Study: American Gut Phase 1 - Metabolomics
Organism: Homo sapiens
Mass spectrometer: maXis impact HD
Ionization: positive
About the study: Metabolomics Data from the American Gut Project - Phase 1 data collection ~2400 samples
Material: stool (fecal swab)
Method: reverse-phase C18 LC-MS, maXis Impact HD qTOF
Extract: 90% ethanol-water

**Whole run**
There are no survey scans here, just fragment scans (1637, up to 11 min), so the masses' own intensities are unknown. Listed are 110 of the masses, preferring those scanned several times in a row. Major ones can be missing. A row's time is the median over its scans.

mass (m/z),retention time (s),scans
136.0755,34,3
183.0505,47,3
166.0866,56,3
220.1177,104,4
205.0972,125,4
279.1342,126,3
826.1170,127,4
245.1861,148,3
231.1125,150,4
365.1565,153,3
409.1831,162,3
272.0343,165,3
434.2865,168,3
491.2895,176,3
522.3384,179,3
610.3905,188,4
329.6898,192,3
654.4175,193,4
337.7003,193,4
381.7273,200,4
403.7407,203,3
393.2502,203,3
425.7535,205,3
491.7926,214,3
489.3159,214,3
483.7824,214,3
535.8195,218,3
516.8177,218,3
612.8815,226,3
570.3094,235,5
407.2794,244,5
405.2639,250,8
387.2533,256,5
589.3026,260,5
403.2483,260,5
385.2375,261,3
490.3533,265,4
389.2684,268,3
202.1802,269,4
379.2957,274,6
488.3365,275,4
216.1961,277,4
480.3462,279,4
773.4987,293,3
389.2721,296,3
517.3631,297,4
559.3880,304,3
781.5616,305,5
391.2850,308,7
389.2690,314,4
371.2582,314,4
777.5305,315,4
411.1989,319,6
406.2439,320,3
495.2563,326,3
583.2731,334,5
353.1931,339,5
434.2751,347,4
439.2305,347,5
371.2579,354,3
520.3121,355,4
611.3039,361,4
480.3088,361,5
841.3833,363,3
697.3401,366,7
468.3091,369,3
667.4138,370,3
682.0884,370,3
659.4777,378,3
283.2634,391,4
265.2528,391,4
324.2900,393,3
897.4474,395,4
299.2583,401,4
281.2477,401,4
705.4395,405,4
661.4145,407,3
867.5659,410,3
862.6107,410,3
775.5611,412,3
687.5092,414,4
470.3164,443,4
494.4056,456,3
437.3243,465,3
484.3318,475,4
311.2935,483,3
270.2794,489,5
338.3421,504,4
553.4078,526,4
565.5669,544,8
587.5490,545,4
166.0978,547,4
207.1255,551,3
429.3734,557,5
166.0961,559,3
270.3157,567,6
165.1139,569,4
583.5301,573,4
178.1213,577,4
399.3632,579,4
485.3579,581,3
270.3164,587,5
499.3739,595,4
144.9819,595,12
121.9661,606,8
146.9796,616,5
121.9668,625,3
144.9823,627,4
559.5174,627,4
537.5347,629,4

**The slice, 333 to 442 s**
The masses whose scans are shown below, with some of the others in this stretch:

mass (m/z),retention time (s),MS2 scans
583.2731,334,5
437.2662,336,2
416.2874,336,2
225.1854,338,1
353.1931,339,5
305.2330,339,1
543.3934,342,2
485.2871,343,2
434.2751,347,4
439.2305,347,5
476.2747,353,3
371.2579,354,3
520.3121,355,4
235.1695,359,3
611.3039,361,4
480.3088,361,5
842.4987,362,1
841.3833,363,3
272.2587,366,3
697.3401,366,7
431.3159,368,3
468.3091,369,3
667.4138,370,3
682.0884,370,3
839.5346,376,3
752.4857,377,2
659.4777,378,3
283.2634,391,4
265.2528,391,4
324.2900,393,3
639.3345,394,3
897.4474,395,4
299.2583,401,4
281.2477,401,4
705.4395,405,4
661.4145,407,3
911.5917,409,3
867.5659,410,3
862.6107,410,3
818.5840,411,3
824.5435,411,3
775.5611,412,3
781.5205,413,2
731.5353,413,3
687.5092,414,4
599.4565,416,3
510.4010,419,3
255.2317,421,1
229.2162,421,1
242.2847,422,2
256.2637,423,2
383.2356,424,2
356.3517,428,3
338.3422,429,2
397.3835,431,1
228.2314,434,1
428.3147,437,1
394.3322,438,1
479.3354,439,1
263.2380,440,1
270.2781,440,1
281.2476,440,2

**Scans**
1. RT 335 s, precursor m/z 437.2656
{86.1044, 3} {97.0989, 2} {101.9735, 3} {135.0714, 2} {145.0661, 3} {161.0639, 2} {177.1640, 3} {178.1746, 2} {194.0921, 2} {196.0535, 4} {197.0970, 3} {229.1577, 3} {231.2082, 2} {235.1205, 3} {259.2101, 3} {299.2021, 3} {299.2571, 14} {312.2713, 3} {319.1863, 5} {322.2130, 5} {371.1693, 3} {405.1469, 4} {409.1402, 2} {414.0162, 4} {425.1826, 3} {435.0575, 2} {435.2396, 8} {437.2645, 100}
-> Ion formula probably C26H38NaO4+. This ion alone may not settle the call.

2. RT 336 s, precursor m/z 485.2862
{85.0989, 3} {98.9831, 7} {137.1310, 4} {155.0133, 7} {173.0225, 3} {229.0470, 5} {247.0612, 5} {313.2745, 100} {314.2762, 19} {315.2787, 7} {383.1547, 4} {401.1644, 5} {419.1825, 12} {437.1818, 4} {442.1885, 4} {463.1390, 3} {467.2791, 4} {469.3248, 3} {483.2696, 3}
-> Probably LPG 16:0, C22H45O9P, as [M+H]+.

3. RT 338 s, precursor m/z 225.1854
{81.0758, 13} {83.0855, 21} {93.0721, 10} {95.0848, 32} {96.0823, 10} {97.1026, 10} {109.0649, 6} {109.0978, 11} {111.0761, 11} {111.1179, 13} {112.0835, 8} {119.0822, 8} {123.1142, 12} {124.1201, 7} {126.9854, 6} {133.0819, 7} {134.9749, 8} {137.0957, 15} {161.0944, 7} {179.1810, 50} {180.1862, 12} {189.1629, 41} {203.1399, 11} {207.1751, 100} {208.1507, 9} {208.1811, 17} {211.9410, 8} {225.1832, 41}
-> Ion formula probably C14H25O2+.

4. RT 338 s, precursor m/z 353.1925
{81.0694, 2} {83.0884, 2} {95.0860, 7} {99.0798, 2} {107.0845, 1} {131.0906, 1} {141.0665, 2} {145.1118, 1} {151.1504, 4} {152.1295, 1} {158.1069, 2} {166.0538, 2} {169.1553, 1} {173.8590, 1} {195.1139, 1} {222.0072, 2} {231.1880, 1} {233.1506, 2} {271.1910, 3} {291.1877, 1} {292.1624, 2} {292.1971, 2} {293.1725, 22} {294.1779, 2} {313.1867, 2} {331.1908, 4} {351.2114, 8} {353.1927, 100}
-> The ion is C17H30NaO6+. This scan alone may not settle the call. (p = 0.92).
Assigned peaks:
- m/z 353.1927 precursor
- m/z 293.1725 C15H26NaO4+ loss of C2H4O2
- m/z 233.1506 C13H22NaO2+
- m/z 107.0845 C8H11+
- m/z 99.0798 C6H11O+
- m/z 95.0860 C7H11+
- m/z 81.0694 C6H9+

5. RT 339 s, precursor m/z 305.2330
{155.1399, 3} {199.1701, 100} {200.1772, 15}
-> Ion formula probably C16H33O5+. This scan alone may not settle the call.

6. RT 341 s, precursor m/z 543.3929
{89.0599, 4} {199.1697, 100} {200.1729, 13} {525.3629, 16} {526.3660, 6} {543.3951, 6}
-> Ion formula probably C26H56NO10+. What was isolated is the M+1 isotope of that ion. (p = 0.54)

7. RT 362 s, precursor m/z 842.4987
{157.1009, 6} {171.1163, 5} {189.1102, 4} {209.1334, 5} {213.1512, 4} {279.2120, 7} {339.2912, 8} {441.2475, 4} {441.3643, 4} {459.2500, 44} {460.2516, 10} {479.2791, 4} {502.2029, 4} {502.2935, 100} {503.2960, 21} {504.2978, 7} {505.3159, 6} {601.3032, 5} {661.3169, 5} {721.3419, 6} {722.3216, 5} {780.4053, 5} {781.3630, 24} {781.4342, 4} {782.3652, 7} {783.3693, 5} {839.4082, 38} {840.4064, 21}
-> Fragments with one fitting formula: 171.1163 C13H15+, 157.1009 C12H13+.

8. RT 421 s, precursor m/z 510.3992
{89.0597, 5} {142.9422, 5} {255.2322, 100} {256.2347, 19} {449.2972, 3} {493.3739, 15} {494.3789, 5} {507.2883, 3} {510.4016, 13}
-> Tentatively CCCCCCCCCCCCCC(=O)OCCOCCOCCOCCOCCOCCO or a related isomer (C26H52O8, [M+NH4]+). (p = 0.59). Likely class: Fatty Acyls.
Assigned peaks:
- m/z 510.4016 precursor
- m/z 493.3739 C26H53O8+ loss of NH3
- m/z 255.2322 C16H31O2+
- m/z 89.0597 C4H9O2+

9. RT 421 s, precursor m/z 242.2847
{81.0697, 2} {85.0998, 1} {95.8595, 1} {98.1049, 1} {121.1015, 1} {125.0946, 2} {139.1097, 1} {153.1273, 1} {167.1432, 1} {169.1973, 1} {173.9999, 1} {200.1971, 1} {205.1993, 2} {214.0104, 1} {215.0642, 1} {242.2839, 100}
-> The ion is C16H36N+. This scan alone may not settle the call.

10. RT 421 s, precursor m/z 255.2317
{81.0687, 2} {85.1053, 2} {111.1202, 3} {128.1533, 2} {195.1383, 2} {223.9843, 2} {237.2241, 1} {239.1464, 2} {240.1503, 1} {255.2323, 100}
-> The ion is C16H31O2+. This scan alone may not settle the call.

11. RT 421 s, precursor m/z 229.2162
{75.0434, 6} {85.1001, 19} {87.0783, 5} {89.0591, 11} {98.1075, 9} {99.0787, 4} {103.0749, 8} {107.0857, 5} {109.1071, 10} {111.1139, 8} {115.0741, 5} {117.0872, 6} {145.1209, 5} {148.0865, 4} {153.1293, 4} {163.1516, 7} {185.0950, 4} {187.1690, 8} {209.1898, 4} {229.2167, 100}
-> Ion formula probably C14H29O2+.

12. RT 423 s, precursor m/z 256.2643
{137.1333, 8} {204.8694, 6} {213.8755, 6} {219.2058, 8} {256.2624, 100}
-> The ion is C16H34NO+. This scan alone may not settle the call.

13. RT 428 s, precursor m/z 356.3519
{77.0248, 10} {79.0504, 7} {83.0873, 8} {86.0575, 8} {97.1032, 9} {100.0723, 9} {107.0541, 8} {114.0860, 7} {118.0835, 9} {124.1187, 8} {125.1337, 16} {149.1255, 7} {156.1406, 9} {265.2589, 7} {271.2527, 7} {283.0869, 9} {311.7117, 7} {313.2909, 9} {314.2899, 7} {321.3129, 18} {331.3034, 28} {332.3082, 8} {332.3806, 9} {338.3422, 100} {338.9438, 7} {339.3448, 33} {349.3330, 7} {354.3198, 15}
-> Ion formula probably C22H46NO2+.

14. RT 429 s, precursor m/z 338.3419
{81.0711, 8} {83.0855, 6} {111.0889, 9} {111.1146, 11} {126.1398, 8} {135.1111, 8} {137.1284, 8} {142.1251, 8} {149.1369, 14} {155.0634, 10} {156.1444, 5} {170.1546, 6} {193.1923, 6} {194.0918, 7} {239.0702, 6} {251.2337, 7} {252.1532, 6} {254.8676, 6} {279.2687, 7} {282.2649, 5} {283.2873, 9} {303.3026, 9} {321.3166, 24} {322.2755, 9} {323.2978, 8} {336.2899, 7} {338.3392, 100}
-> Ion formula probably C22H44NO+.

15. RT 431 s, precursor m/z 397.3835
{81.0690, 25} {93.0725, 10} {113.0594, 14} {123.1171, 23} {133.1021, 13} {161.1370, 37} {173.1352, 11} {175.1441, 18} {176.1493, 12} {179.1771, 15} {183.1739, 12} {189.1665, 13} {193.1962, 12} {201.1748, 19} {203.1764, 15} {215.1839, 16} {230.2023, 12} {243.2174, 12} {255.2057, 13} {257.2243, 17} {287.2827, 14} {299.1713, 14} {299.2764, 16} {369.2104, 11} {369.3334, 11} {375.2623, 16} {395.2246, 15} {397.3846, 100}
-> Ion formula probably C29H49+. This scan alone may not settle the call.

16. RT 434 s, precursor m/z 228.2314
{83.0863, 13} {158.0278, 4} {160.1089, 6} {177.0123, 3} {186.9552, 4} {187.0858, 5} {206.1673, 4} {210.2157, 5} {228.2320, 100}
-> Ion formula probably C14H30NO+. This scan alone may not settle the call.

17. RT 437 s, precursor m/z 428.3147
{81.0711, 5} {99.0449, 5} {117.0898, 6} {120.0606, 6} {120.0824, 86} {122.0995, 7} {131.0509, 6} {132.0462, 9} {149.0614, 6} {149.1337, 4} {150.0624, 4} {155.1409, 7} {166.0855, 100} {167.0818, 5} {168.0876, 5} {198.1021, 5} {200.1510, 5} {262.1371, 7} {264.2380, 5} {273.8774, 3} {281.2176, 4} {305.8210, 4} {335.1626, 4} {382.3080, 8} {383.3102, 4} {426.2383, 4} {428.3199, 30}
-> Ion C27H42NO3+, likely [M+H]+ of C27H41NO3; structure open. This scan alone may not settle the call. (p = 0.75).
Assigned peaks:
- m/z 428.3199 precursor
- m/z 166.0855 C9H12NO2+
- m/z 117.0898 C6H13O2+

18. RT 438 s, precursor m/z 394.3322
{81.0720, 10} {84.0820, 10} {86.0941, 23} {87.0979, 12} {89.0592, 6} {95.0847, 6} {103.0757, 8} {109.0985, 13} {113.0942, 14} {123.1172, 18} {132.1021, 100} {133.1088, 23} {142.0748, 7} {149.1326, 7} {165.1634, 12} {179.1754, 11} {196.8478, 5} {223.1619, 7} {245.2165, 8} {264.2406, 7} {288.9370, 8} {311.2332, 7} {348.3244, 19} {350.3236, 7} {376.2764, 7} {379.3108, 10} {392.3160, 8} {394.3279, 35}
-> Tentatively the lipid FA 18:2 amide of leucine (C24H43NO3, [M+H]+). (p = 0.61).
Assigned peaks:
- m/z 394.3279 precursor
- m/z 348.3244 C23H42NO+ loss of CH2O2
- m/z 165.1634 C12H21+
- m/z 149.1326 C11H17+
- m/z 132.1021 C6H14NO2+
- m/z 123.1172 C9H15+
- m/z 103.0757 C5H11O2+
- m/z 95.0847 C7H11+

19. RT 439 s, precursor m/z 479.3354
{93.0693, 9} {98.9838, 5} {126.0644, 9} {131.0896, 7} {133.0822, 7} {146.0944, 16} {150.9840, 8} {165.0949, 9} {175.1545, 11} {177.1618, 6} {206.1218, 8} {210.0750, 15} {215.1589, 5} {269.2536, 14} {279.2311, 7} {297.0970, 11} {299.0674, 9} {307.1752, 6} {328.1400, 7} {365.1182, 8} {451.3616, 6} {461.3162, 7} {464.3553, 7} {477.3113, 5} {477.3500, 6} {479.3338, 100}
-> Ion formula probably C28H47O6+. This scan alone may not settle the call.

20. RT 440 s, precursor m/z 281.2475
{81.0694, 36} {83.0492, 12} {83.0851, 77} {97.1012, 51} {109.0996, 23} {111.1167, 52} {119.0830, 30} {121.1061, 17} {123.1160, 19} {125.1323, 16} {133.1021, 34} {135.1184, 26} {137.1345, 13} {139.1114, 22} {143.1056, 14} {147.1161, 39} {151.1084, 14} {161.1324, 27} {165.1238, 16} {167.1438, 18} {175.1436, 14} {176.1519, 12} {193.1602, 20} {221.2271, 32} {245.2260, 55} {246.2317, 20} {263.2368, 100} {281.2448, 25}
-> Ion C18H33O2+, likely [M+H]+ of C18H32O2; structure open. (p = 0.81). Likely class: Fatty Acyls.
Assigned peaks:
- m/z 281.2448 precursor
- m/z 263.2368 C18H31O+ loss of H2O
- m/z 245.2260 C18H29+ loss of 2 H2O
- m/z 147.1161 C11H15+
- m/z 143.1056 C8H15O2+
- m/z 139.1114 C9H15O+
- m/z 125.1323 C9H17+
- m/z 123.1160 C9H15+
- m/z 111.1167 C8H15+
- m/z 97.1012 C7H13+
- m/z 83.0851 C6H11+
- m/z 83.0492 C5H7O+
- m/z 81.0694 C6H9+

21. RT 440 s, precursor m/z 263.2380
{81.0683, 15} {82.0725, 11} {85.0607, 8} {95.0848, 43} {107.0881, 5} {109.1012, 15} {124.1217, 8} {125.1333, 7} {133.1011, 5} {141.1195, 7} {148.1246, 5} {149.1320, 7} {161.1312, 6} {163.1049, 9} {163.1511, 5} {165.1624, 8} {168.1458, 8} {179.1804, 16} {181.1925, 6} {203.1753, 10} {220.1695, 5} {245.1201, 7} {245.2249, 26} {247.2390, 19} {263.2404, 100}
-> Fragments with one fitting formula: 149.1320 C11H17+, 133.1011 C10H13+, 109.1012 C8H13+.

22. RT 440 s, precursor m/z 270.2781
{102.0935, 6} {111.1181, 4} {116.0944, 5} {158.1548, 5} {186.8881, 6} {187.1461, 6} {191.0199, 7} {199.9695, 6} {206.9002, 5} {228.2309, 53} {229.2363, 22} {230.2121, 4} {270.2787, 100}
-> Ion C17H36NO+, likely [M+H]+ of C17H35NO; structure open. This scan alone may not settle the call. (p = 0.75).
Assigned peaks:
- m/z 270.2787 precursor
- m/z 228.2309 C14H30NO+ loss of C3H6

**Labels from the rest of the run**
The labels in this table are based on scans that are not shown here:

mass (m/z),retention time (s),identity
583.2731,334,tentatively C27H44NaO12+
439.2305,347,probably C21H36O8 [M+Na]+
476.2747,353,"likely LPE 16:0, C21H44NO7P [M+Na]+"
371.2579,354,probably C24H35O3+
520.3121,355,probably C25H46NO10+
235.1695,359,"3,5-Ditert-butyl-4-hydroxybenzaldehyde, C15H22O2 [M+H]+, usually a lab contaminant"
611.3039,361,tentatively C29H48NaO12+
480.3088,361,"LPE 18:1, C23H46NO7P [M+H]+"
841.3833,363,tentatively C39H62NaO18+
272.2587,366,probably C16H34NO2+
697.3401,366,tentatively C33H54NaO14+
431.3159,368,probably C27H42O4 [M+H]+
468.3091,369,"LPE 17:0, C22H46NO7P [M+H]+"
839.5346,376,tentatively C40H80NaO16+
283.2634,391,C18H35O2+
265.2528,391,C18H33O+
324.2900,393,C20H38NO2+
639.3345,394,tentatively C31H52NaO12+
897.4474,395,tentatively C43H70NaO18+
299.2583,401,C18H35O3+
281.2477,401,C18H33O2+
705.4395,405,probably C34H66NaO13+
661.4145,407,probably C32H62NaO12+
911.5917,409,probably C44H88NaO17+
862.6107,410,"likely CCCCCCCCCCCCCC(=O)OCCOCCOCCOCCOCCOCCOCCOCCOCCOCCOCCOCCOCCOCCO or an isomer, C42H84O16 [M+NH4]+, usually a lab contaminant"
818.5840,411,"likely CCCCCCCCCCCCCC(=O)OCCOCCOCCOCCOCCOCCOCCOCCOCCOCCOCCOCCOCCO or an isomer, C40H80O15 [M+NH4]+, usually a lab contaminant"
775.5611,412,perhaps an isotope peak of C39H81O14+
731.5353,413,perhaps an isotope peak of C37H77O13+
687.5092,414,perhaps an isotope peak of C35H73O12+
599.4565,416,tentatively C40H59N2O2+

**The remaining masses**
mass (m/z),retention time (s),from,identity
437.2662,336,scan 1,tentatively C26H38NaO4+
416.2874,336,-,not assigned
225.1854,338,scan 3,tentatively C14H25O2+
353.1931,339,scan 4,probably C17H30NaO6+
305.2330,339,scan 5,tentatively C16H33O5+
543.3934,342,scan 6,perhaps an isotope peak of C26H56NO10+
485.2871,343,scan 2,"likely LPG 16:0, C22H45O9P [M+H]+"
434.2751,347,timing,probably [M+NH4]+ of the molecule that gives 439.2305 (C21H36O8)
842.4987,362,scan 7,not assigned
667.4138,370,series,"likely an ethoxylated polymer, one of a series 44.026 Da apart in neutral mass"
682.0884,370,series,"likely an ethoxylated polymer, one of a series 44.026 Da apart in neutral mass"
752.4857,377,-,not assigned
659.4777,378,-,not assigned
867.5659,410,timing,"probably [M+Na]+ of the molecule that gives 862.6107 (C42H84O16), usually a lab contaminant"
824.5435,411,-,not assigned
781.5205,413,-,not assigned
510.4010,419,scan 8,"tentatively CCCCCCCCCCCCCC(=O)OCCOCCOCCOCCOCCOCCO or an isomer, C26H52O8 [M+NH4]+, usually a lab contaminant"
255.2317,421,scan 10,probably C16H31O2+
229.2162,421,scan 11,tentatively C14H29O2+
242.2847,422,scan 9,probably C16H36N+
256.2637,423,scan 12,probably C16H34NO+
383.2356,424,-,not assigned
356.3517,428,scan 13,tentatively C22H46NO2+
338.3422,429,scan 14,tentatively C22H44NO+
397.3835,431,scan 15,tentatively C29H49+
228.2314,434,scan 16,tentatively C14H30NO+
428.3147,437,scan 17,probably C27H41NO3 [M+H]+
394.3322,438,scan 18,"tentatively FA 18:2 amide of leucine, C24H43NO3 [M+H]+"
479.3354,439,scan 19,tentatively C28H47O6+
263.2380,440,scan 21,not assigned
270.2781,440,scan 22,probably C17H35NO [M+H]+
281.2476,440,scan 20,probably C18H32O2 [M+H]+

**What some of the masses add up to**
- At 347 s, 2 masses probably come from one molecule, C21H36O8: 439.2305 [M+Na]+ and 434.2751 [M+NH4]+.
- At 410 s, 2 masses probably come from one molecule, likely CCCCCCCCCCCCCC(=O)OCCOCCOCCOCCOCCOCCOCCOCCOCCOCCOCCOCCOCCOCCO or an isomer (C42H84O16), usually a lab contaminant: 862.6107 [M+NH4]+ and 867.5659 [M+Na]+.